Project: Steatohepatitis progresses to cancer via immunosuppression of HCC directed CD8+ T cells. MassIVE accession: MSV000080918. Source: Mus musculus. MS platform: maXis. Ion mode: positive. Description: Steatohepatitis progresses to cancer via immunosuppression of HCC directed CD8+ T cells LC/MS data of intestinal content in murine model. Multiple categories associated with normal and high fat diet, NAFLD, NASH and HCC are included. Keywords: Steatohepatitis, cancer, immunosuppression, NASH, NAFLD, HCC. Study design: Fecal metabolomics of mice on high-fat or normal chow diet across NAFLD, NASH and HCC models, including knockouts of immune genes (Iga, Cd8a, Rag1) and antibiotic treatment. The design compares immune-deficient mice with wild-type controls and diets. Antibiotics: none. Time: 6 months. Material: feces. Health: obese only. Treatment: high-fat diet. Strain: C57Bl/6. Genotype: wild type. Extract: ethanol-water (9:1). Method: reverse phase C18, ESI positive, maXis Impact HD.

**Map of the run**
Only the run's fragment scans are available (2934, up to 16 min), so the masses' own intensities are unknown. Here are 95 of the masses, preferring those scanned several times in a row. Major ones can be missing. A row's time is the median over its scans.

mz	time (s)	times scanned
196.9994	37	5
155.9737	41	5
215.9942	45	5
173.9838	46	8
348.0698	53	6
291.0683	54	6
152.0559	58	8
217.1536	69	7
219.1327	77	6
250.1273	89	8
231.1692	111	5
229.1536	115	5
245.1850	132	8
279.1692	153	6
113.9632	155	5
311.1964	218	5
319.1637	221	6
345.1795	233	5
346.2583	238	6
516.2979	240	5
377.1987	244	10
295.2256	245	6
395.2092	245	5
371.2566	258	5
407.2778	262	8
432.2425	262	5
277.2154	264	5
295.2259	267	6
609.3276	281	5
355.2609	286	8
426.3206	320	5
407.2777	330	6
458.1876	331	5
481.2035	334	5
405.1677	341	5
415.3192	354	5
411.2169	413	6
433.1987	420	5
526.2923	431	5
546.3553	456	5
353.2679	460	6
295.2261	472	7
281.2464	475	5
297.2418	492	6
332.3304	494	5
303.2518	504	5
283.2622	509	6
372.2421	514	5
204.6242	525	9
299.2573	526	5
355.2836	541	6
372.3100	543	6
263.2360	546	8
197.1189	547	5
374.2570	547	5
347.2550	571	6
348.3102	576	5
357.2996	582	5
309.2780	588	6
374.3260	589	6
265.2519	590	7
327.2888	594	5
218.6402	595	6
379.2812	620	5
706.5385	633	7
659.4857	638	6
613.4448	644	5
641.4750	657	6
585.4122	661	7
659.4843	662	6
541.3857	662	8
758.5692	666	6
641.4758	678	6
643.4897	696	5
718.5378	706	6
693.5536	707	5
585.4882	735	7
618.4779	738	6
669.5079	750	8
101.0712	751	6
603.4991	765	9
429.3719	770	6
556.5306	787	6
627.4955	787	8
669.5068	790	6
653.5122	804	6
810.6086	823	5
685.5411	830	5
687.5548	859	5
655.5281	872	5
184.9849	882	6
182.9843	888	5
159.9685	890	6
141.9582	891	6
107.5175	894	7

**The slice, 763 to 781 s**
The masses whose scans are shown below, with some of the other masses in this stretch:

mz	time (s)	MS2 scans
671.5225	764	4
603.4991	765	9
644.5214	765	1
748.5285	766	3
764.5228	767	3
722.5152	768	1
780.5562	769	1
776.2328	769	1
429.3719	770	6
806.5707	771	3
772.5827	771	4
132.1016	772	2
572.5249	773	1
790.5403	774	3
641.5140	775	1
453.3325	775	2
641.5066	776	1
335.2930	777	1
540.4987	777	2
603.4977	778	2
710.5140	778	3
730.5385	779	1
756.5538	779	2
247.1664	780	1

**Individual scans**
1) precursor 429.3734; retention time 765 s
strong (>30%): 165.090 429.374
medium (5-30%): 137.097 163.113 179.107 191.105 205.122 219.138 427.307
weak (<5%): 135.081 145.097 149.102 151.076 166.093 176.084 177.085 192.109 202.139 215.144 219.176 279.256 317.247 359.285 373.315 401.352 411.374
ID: Tentative composition C29H49O2+.
Peak assignments:
151.076: C9H11O2+
165.090: C10H13O2+
205.122: C13H17O2+
219.138: C14H19O2+
317.247: C21H33O2+
429.374: C29H49O2+ precursor

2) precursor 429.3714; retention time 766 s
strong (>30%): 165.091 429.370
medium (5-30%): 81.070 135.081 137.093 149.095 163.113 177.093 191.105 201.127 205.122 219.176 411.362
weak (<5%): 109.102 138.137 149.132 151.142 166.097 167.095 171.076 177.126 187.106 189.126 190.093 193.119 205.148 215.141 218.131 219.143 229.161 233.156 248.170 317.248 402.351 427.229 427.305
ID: The ion is C29H49O2+.
Peak assignments:
81.070: C6H9+
135.081: C9H11O+
149.095: C10H13O+
149.132: C11H17+
165.091: C10H13O2+
177.126: C12H17O+
201.127: C14H17O+
205.122: C13H17O2+
215.141: C15H19O+
317.248: C21H33O2+
411.362: C29H47O+ (loss of H2O)
429.370: C29H49O2+ precursor

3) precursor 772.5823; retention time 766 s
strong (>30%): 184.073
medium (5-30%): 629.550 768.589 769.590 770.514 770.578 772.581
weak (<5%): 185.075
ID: The ion is C43H83NO8P+. Class: Glycerophospholipids.
Peak assignments:
184.073: C5H15NO4P+
629.550: C41H73O4+

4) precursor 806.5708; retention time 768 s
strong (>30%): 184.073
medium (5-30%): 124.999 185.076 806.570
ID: phosphatidylcholine; PC 38:6; C46H80NO8P; [M+H]+.
Peak assignments:
124.999: C2H6O4P+
184.073: C5H15NO4P+
806.570: C46H81NO8P+ precursor

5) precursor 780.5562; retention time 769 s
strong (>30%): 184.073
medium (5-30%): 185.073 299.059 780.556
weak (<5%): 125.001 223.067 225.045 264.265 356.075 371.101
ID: phosphatidylcholine; PC 36:5; C44H78NO8P; [M+H]+.
Peak assignments:
184.073: C5H15NO4P+
780.556: C44H79NO8P+ precursor

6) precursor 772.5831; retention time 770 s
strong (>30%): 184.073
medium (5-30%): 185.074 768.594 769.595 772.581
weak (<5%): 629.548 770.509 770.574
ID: The ion is C43H83NO8P+. Class: Glycerophospholipids.
Peak assignments:
184.073: C5H15NO4P+
629.548: C41H73O4+
772.581: C43H83NO8P+ precursor

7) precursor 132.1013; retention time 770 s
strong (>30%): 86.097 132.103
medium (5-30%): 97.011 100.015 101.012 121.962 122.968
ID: Tentatively Leucine, CC(C)CC(N)C(=O)O or a related isomer (C6H13NO2, [M+H]+). Class: Carboxylic acids and derivatives. A better scan would help confirm this.
Peak assignments:
86.097: C5H12N+ (loss of CH2O2)
132.103: C6H14NO2+ precursor

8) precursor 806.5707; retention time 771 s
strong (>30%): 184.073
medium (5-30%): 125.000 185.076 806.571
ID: Level 3: PC 38:6 | C46H80NO8P | [M+H]+. Sum composition; the individual chains are not resolved.
Peak assignments:
125.000: C2H6O4P+
184.073: C5H15NO4P+
806.571: C46H81NO8P+ precursor

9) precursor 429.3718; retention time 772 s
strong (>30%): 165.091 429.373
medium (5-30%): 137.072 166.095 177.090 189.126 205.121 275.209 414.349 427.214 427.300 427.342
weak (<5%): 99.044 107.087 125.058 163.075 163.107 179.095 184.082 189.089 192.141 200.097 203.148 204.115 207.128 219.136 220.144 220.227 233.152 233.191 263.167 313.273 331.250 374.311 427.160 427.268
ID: The ion is C29H49O2+.
Peak assignments:
99.044: C5H7O2+
163.075: C10H11O2+
165.091: C10H13O2+
177.090: C11H13O2+
189.126: C13H17O+
204.115: C13H16O2+•
205.121: C13H17O2+
233.152: C15H21O2+
414.349: C28H46O2+•
429.373: C29H49O2+ precursor

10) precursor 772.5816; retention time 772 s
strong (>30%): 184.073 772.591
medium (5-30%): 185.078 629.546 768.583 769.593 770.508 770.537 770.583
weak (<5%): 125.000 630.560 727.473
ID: Tentative composition C43H83NO8P+. A better scan would help confirm this.
Peak assignments:
125.000: C2H6O4P+
184.073: C5H15NO4P+
629.546: C41H73O4+
630.560: C37H77NO4P+
772.591: C43H83NO8P+ precursor

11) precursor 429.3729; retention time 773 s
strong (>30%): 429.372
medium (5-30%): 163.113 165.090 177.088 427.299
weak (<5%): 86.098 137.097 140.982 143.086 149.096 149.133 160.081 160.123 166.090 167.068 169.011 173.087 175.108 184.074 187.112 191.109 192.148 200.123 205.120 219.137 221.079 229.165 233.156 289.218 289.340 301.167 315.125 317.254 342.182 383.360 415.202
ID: The ion is C29H49O2+.
Peak assignments:
143.086: C11H11+
149.096: C10H13O+
149.133: C11H17+
165.090: C10H13O2+
187.112: C13H15O+
219.137: C14H19O2+
429.372: C29H49O2+ precursor

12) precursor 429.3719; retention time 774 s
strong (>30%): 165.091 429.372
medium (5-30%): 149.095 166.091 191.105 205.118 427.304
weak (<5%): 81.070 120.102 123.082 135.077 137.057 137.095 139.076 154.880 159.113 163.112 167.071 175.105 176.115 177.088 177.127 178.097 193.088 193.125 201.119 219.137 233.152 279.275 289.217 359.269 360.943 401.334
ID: The ion is C29H49O2+.
Peak assignments:
81.070: C6H9+
137.095: C9H13O+
139.076: C8H11O2+
149.095: C10H13O+
163.112: C11H15O+
165.091: C10H13O2+
177.127: C12H17O+
191.105: C12H15O2+
219.137: C14H19O2+
429.372: C29H49O2+ precursor

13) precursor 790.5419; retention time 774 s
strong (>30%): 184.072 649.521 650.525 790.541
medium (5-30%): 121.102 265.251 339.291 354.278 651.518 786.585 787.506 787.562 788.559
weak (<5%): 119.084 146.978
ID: The ion is C45H77NO8P+. Class: Glycerophospholipids.
Peak assignments:
265.251: C18H33O+
354.278: C24H36NO+
649.521: C43H69O4+
790.541: C45H77NO8P+ precursor

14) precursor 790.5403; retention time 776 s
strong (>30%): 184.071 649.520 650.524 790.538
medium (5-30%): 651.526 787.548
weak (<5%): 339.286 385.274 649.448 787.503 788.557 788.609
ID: The ion is C45H77NO8P+. Class: Glycerophospholipids.
Peak assignments:
385.274: C25H37O3+
649.520: C43H69O4+
790.538: C45H77NO8P+ precursor

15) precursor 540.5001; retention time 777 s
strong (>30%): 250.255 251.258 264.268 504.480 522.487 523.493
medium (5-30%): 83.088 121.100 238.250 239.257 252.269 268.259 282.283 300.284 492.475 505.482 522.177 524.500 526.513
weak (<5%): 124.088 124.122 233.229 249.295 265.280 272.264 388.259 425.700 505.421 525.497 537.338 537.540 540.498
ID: Tentative composition C33H66NO4+. A better scan would help confirm this.

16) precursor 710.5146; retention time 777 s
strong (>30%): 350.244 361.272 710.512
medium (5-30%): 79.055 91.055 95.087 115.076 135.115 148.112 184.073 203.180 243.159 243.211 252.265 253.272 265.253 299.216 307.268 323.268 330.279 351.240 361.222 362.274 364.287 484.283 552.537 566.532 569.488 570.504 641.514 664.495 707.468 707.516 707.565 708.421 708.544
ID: The ion is C40H73NO7P+. A better scan would help confirm this.

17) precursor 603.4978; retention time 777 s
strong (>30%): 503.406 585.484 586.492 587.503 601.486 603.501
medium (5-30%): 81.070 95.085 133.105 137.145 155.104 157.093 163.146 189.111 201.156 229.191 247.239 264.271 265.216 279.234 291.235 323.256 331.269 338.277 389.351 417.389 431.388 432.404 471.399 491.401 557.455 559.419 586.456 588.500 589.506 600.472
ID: Mass differences fit C2H6O to 557.455. Small ions: 95.085 C7H11+, 81.070 C6H9+.

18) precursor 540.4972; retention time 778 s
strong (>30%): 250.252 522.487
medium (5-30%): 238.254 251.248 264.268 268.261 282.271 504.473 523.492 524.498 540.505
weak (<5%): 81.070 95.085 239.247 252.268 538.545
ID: The ion is C33H66NO4+. A better scan would help confirm this.
Peak assignments:
81.070: C6H9+
95.085: C7H11+
250.252: C17H32N+
252.268: C17H34N+
264.268: C18H34N+
522.487: C33H64NO3+ (loss of H2O)

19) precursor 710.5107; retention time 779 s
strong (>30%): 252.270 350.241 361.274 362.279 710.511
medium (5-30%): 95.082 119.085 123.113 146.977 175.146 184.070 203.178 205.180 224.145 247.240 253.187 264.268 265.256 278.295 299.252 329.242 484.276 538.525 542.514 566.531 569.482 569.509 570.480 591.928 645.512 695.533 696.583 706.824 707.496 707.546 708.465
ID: Tentative composition C40H73NO7P+.

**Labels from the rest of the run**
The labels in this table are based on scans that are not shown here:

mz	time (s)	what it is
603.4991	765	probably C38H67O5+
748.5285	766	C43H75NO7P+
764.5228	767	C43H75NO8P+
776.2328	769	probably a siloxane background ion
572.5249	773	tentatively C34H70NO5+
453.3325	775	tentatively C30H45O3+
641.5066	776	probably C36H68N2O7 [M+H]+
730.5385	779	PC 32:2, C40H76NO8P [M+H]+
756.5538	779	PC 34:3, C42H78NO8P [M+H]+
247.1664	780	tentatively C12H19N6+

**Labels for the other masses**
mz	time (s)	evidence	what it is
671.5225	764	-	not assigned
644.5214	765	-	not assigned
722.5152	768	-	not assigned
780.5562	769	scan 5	PC 36:5, C44H78NO8P [M+H]+
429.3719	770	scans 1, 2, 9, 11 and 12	tentatively C29H49O2+
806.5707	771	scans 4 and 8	PC 38:6, C46H80NO8P [M+H]+
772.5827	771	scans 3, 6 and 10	C43H83NO8P+
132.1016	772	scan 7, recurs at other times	tentatively Leucine or an isomer, C6H13NO2 [M+H]+ (perhaps background, or a peak's tail)
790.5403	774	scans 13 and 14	C45H77NO8P+
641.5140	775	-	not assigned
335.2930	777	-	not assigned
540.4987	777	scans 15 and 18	tentatively C33H66NO4+
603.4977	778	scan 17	not assigned
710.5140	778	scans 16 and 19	probably C40H73NO7P+